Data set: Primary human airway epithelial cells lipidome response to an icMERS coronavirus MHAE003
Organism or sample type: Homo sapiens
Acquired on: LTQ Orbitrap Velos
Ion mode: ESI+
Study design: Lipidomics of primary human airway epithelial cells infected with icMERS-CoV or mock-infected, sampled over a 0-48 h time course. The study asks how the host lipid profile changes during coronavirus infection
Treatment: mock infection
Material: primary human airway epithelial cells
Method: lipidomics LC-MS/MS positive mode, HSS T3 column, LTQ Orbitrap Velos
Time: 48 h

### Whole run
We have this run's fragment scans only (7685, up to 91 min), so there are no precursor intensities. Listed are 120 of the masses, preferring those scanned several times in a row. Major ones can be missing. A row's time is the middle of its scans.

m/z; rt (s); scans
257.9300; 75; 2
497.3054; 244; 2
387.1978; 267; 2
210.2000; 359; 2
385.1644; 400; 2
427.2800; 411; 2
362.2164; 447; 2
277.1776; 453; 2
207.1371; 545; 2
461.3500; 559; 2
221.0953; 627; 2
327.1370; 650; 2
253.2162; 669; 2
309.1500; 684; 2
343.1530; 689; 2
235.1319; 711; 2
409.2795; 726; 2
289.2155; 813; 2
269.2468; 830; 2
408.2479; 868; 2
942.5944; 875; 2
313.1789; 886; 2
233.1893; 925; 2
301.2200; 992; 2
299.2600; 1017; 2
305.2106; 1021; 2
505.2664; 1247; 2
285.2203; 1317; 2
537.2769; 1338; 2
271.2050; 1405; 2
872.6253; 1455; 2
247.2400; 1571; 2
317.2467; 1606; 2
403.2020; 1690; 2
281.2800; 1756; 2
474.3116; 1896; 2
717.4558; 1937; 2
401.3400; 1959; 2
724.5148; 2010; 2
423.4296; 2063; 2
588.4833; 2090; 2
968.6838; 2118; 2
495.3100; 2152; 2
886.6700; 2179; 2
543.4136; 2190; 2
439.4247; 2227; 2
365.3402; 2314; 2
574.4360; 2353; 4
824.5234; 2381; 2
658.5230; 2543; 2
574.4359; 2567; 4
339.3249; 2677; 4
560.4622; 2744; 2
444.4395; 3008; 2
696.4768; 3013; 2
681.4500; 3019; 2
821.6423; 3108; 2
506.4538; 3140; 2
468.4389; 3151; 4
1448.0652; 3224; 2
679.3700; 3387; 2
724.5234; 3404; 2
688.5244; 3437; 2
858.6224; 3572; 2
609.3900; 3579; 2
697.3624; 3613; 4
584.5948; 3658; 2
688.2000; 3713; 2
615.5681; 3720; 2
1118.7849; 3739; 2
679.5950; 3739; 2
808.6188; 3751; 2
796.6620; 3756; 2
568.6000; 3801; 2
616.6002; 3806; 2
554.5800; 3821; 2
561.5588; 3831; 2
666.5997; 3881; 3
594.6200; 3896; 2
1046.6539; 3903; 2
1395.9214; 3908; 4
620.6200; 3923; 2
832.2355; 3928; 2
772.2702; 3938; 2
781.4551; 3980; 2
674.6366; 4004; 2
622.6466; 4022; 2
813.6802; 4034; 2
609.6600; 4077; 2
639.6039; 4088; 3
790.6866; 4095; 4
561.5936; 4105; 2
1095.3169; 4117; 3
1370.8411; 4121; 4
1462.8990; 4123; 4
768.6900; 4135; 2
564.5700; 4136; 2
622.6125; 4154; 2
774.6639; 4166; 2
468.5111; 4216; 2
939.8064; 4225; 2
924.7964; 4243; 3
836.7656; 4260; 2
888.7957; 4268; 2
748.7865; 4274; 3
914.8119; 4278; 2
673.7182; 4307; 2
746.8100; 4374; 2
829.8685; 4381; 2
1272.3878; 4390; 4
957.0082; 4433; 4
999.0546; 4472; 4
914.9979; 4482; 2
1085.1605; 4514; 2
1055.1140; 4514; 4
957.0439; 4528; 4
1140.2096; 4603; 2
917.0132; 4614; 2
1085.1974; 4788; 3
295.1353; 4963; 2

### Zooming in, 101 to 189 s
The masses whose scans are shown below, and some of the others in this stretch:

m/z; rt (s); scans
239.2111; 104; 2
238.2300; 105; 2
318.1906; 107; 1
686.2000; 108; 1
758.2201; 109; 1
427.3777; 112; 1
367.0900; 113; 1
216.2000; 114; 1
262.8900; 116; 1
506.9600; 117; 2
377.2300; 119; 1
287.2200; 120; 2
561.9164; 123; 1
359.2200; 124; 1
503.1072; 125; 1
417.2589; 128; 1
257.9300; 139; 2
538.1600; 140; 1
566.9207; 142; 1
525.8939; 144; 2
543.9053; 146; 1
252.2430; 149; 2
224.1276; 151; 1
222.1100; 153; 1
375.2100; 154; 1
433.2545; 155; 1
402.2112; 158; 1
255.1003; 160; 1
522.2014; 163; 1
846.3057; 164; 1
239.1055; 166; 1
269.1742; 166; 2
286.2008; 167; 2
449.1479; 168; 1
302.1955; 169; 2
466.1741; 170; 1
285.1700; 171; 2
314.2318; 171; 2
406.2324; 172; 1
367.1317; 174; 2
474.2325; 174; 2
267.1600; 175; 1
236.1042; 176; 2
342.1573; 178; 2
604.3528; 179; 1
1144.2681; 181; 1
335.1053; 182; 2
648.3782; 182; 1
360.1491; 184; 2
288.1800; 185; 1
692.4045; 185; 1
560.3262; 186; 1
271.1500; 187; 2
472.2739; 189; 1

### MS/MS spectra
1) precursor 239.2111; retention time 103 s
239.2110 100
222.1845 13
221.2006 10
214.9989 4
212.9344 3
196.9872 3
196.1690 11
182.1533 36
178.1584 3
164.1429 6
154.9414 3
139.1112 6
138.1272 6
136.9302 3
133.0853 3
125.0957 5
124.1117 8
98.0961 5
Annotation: Ion formula C14H27N2O+; adduct and structure open. (p = 0.95).
Peak assignments: 239.2110: C14H27N2O+ (precursor); 222.1845: C14H24NO+ (NH3 lost); 221.2006: C14H25N2+ (H2O lost); 196.1690: C12H22NO+ (C2H5N lost); 182.1533: C11H20NO+ (C3H7N lost); 178.1584: C12H20N+ (C2H7NO lost); 164.1429: C11H18N+ (C3H9NO lost); 139.1112: C9H15O+ (C5H12N2 lost); 138.1272: C9H16N+ (C5H11NO lost); 125.0957: C8H13O+ (C6H14N2 lost); 124.1117: C8H14N+ (C6H13NO lost); 98.0961: C6H12N+ (C8H15NO lost)

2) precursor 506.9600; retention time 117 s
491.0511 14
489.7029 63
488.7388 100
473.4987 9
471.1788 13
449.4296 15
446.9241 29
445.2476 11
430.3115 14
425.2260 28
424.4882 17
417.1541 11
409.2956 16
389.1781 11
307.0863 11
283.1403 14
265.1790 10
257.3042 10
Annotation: Reads as inorganic or metal-containing ion. A better scan would help confirm this. (p = 0.78)

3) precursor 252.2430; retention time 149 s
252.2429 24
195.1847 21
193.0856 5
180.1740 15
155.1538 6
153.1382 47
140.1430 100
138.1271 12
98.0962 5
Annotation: C15H30N3+; most likely C15H29N3 as [M+H]+. No structure assigned. (p = 0.97).
Peak assignments: 252.2429: C15H30N3+ (precursor); 195.1847: C12H23N2+ (C3H7N lost); 180.1740: C12H22N+ (C3H8N2 lost); 155.1538: C9H19N2+ (C6H11N lost); 153.1382: C9H17N2+ (C6H13N lost); 140.1430: C9H18N+ (C6H12N2 lost); 138.1271: C9H16N+ (C6H14N2 lost); 98.0962: C6H12N+ (C9H18N2 lost)

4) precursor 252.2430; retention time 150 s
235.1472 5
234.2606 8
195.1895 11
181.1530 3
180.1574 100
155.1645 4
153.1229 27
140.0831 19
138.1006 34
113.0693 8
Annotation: Ion formula probably C15H30N3+. A better scan would help confirm this. Some main peaks are unassigned, so the spectrum may be mixed.

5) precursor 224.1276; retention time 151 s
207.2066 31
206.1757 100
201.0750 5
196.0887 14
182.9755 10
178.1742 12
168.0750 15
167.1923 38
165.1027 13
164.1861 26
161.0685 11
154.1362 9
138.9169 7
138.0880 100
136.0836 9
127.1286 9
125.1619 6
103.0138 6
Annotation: Ion formula probably C12H18NO3+. A better scan would help confirm this. Some main peaks are unassigned, so the spectrum may be mixed.

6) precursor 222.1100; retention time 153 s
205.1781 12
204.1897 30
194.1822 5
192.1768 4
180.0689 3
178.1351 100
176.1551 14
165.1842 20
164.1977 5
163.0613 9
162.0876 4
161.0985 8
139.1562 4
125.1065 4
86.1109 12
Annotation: Ion formula probably C12H16NO3+. A better scan would help confirm this. Some main peaks are unassigned, so the spectrum may be mixed.

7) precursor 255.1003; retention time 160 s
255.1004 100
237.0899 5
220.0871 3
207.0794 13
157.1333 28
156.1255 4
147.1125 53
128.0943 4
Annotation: C8H19N2O5S+; most likely C8H18N2O5S as [M+H]+. No structure assigned. (p = 0.87).
Peak assignments: 255.1004: C8H19N2O5S+ (precursor); 237.0899: C8H17N2O4S+ (H2O lost); 207.0794: C7H15N2O3S+ (CH4O2 lost); 157.1333: C8H17N2O+ (H2O4S lost); 147.1125: C6H15N2O2+ (C2H4O3S lost)
Chance of each structure for C8H18N2O5S [M+H]+: O=S(=O)(O)CC[N+]1([O-])CCN(CCO)CC1 (in silico) (0.21); not listed (0.79)

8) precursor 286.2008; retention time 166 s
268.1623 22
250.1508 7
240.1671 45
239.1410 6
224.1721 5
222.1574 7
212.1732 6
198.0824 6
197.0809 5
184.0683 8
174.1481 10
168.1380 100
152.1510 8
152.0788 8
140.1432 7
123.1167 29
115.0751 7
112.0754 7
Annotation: Ion formula C15H28NO4+; adduct and structure open. A better scan would help confirm this. (p = 0.90).
Peak assignments: 174.1481: C9H20NO2+ (C6H8O2 lost); 168.1380: C10H18NO+ (C5H10O3 lost); 140.1432: C9H18N+ (C6H10O4 lost); 123.1167: C9H15+ (C6H13NO4 lost); 115.0751: C6H11O2+ (C9H17NO2 lost); 112.0754: C6H10NO+ (C9H18O3 lost)

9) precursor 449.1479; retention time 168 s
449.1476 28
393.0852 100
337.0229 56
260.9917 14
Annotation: Ion formula probably C19H31O8P2+. A better scan would help confirm this. (p = 0.68).
Peak assignments: 449.1476: C19H31O8P2+ (precursor); 393.0852: C15H23O8P2+ (C4H8 lost); 337.0229: C11H15O8P2+ (C8H16 lost); 260.9917: C5H11O8P2+ (C14H20 lost)
Chance of each structure for C19H30O8P2 [M+H]+: CC(C)(C)c1ccc(OP2(=O)OCC3(COP(=O)(O)OC3)CO2)c(C(C)(C)C)c1 (0.32); not listed (0.68)

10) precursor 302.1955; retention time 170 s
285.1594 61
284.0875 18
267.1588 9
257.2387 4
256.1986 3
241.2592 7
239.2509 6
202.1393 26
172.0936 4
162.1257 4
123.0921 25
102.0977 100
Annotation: Ion formula C15H28NO5+; adduct and structure open. A better scan would help confirm this. Some main peaks are unassigned, so the spectrum may be mixed.

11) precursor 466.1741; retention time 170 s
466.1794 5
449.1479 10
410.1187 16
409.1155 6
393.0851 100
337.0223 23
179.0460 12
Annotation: Ranked ion formulas (unconfirmed): C23H29N3NaO4S+, score 0.11.

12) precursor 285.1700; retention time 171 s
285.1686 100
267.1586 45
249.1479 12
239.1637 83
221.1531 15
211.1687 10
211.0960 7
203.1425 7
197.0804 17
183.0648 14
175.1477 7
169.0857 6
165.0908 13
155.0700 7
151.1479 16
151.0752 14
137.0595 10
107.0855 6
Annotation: C15H25O5+; most likely C15H24O5 as [M+H]+. No structure assigned. (p = 0.95).
Peak assignments: 285.1686: C15H25O5+ (precursor); 267.1586: C15H23O4+ (H2O lost); 249.1479: C15H21O3+ (2 H2O lost); 239.1637: C14H23O3+ (CH2O2 lost); 221.1531: C14H21O2+ (CH2O2 + H2O lost); 211.1687: C13H23O2+ (C2H2O3 lost); 211.0960: C11H15O4+ (C4H10O lost); 203.1425: C14H19O+; 197.0804: C10H13O4+ (C5H12O lost); 183.0648: C9H11O4+ (C6H14O lost); 175.1477: C13H19+ (C2H6O5 lost); 169.0857: C9H13O3+ (C6H12O2 lost); 165.0908: C10H13O2+ (C5H12O3 lost); 155.0700: C8H11O3+ (C7H14O2 lost); 151.1479: C11H19+ (C4H6O5 lost); 151.0752: C9H11O2+ (C6H14O3 lost); 137.0595: C8H9O2+ (C7H16O3 lost); 107.0855: C8H11+ (C7H14O5 lost)

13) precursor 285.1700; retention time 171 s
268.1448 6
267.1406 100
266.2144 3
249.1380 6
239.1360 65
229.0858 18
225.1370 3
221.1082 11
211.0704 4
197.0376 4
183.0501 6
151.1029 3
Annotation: Ion formula C15H25O5+; adduct and structure open. A better scan would help confirm this. Some main peaks are unassigned, so the spectrum may be mixed.

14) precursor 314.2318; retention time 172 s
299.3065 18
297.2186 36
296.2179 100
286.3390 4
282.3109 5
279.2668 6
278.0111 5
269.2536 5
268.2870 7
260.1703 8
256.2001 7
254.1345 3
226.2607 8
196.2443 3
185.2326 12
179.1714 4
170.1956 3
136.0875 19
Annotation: Ion formula probably C17H32NO4+.

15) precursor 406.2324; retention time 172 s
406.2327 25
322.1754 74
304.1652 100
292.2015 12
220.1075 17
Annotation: Ranked ion formulas (unconfirmed): C21H32N3O5+, score 0.58. The first would be C21H31N3O5 as [M+H]+. Assuming C21H32N3O5+: fragment formulas: 322.1754 C16H24N3O4+, 304.1652 C16H22N3O3+, 292.2015 C16H26N3O2+, 220.1075 C11H14N3O2+.

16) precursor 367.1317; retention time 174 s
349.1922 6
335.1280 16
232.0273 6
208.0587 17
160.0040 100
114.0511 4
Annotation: Ion formula C17H23N2O5S+; adduct and structure open. A better scan would help confirm this.

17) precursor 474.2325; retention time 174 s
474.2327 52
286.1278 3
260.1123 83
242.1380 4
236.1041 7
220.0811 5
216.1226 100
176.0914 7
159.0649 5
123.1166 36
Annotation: Ion formula probably C22H36NO10+. (p = 0.50).
Peak assignments: 474.2327: C22H36NO10+ (precursor); 260.1123: C11H18NO6+; 242.1380: C12H20NO4+; 220.0811: C8H14NO6+; 216.1226: C10H18NO4+; 176.0914: C7H14NO4+; 159.0649: C7H11O4+; 123.1166: C9H15+

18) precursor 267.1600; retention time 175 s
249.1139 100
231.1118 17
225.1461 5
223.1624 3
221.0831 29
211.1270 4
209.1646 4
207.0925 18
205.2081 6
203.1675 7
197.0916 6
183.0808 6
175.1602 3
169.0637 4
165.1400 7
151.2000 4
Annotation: Ion formula probably C15H23O4+. A better scan would help confirm this. Some main peaks are unassigned, so the spectrum may be mixed.

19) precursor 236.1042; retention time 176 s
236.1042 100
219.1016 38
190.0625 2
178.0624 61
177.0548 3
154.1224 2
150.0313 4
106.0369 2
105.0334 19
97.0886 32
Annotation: Ranked ion formulas (unconfirmed): C14H15NNaO+, score 0.08.

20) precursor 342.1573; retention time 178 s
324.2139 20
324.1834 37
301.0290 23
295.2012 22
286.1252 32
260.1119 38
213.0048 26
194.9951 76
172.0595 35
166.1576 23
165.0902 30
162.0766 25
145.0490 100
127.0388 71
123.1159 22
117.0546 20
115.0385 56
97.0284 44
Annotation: Low-mass fragments fit 123.1159 C9H15+, 117.0546 C5H9O3+, 115.0385 C5H7O3+.

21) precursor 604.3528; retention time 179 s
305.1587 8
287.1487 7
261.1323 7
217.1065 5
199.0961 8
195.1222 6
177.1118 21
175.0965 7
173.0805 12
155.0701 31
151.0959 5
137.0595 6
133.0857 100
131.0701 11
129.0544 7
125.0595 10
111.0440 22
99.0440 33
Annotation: C26H54NO14+; most likely C26H50O14 as [M+NH4]+. No structure assigned. (p = 0.78).
Peak assignments: 305.1587: C14H25O7+; 287.1487: C14H23O6+; 261.1323: C12H21O6+; 217.1065: C10H17O5+; 199.0961: C10H15O4+; 195.1222: C8H19O5+; 177.1118: C8H17O4+; 175.0965: C8H15O4+; 173.0805: C8H13O4+; 155.0701: C8H11O3+; 151.0959: C6H15O4+; 137.0595: C8H9O2+; 133.0857: C6H13O3+; 131.0701: C6H11O3+; 129.0544: C6H9O3+; 125.0595: C7H9O2+; 111.0440: C6H7O2+; 99.0440: C5H7O2+

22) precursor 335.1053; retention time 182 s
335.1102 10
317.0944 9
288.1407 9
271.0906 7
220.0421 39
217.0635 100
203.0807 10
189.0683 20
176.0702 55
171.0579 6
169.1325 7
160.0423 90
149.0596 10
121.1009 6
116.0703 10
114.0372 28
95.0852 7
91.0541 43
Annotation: Tentative: Penicillin G (C16H18N2O4S, [M+H]+), CC1(C)SC2C(N=C(O)Cc3ccccc3)C(=O)N2C1C(=O)O, or a close isomer. (Carboxylic acids and derivatives).
Peak assignments: 317.0944: C16H17N2O3S+ (H2O lost); 271.0906: C15H15N2OS+ (CH2O2 + H2O lost); 220.0421: C11H10NO2S+ (C5H9NO2 lost); 217.0635: C8H13N2O3S+ (C8H6O lost); 203.0807: C11H11N2O2+ (C5H8O2S lost); 176.0702: C10H10NO2+ (C6H9NO2S lost); 171.0579: C7H11N2OS+ (C9H8O3 lost); 160.0423: C6H10NO2S+ (C10H9NO2 lost); 116.0703: C5H10NO2+; 114.0372: C5H8NS+; 91.0541: C7H7+

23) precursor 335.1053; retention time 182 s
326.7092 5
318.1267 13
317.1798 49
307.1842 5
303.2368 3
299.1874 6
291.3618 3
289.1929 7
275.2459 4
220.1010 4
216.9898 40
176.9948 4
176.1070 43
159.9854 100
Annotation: [M+H]+ of C16H18N2O4S; probably Penicillin G, CC1(C)SC2C(NC(=O)Cc3ccccc3)C(=O)N2C1C(=O)O or a near isomer. (p = 0.84). Likely class: Peptidomimetics. A better scan would help confirm this.
Peak assignments: 176.1070: C11H14NO+ (C5H5NO3S lost)

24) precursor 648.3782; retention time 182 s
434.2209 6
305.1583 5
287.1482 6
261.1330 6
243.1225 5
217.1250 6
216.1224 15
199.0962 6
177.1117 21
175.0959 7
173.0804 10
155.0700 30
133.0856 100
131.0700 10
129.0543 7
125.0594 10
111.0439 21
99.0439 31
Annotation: C28H58NO15+; most likely C28H54O15 as [M+NH4]+. No structure assigned. (p = 0.77).
Peak assignments: 434.2209: C16H36NO12+; 305.1583: C14H25O7+; 287.1482: C14H23O6+; 261.1330: C12H21O6+; 243.1225: C12H19O5+; 216.1224: C10H18NO4+; 199.0962: C10H15O4+; 177.1117: C8H17O4+; 175.0959: C8H15O4+; 173.0804: C8H13O4+; 155.0700: C8H11O3+; 133.0856: C6H13O3+; 131.0700: C6H11O3+; 129.0543: C6H9O3+; 125.0594: C7H9O2+; 111.0439: C6H7O2+; 99.0439: C5H7O2+

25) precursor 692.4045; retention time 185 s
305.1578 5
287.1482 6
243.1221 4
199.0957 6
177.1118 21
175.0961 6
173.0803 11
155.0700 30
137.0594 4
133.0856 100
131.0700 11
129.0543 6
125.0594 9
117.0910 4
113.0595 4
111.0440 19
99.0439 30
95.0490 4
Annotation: Ion formula probably C30H62NO16+. (p = 0.52).
Peak assignments: 305.1578: C14H25O7+; 287.1482: C14H23O6+; 243.1221: C12H19O5+; 199.0957: C10H15O4+; 177.1118: C8H17O4+; 175.0961: C8H15O4+; 173.0803: C8H13O4+; 155.0700: C8H11O3+; 137.0594: C8H9O2+; 133.0856: C6H13O3+; 131.0700: C6H11O3+; 129.0543: C6H9O3+; 125.0594: C7H9O2+; 111.0440: C6H7O2+; 99.0439: C5H7O2+; 95.0490: C6H7O+

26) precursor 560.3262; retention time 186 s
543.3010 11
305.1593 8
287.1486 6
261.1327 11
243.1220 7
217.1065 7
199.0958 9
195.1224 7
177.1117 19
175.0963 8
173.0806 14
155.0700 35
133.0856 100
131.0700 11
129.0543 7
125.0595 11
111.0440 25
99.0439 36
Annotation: C24H50NO13+; most likely C24H46O13 as [M+NH4]+. No structure assigned. (p = 0.81).
Peak assignments: 543.3010: C24H47O13+ (NH3 lost); 305.1593: C14H25O7+; 287.1486: C14H23O6+; 261.1327: C12H21O6+; 243.1220: C12H19O5+; 217.1065: C10H17O5+; 199.0958: C10H15O4+; 195.1224: C8H19O5+; 177.1117: C8H17O4+; 175.0963: C8H15O4+; 173.0806: C8H13O4+; 155.0700: C8H11O3+; 133.0856: C6H13O3+; 131.0700: C6H11O3+; 129.0543: C6H9O3+; 125.0595: C7H9O2+; 111.0440: C6H7O2+; 99.0439: C5H7O2+

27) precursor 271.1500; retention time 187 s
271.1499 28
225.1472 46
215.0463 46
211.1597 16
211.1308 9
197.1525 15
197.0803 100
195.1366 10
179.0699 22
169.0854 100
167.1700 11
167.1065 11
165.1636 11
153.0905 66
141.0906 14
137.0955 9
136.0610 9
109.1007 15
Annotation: Low-mass fragments fit 109.1007 C8H13+.

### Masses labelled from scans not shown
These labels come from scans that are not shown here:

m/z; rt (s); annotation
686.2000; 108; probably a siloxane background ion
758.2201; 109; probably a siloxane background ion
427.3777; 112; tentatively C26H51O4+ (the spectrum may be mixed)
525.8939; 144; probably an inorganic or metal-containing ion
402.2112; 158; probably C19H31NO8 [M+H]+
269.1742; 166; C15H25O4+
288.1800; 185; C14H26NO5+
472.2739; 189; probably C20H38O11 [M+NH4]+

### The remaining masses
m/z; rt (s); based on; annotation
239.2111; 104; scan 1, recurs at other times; C14H27N2O+ (perhaps background, or a peak's tail)
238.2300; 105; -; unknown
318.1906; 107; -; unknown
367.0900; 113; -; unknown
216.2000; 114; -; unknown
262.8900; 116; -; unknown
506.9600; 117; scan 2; probably an inorganic or metal-containing ion
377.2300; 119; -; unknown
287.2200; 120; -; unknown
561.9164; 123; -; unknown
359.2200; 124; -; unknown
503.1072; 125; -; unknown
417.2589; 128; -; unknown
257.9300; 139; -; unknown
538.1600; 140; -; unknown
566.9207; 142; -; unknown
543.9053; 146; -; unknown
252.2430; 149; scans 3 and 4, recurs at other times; probably C15H29N3 [M+H]+ (perhaps background, or a peak's tail)
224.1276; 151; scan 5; tentatively C12H18NO3+ (the spectrum may be mixed)
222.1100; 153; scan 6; tentatively C12H16NO3+ (the spectrum may be mixed)
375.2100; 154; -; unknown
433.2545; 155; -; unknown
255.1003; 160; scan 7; probably C8H18N2O5S [M+H]+
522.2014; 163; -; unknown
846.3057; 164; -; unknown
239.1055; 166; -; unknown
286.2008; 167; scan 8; probably C15H28NO4+
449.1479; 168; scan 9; tentatively C19H31O8P2+
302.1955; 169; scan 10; probably C15H28NO5+ (the spectrum may be mixed)
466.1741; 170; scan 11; unknown
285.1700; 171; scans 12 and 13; probably C15H24O5 [M+H]+
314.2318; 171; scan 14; tentatively C17H32NO4+
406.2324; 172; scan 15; unknown
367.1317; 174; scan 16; probably C17H23N2O5S+
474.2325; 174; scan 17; tentatively C22H36NO10+
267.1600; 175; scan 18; tentatively C15H23O4+ (the spectrum may be mixed)
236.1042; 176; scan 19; unknown
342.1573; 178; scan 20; unknown
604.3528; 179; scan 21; probably C26H50O14 [M+NH4]+
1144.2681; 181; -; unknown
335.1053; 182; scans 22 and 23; likely Penicillin G or an isomer, C16H18N2O4S [M+H]+
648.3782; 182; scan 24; probably C28H54O15 [M+NH4]+
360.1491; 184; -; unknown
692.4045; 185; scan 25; tentatively C30H62NO16+
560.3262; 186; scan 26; probably C24H46O13 [M+NH4]+
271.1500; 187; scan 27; unknown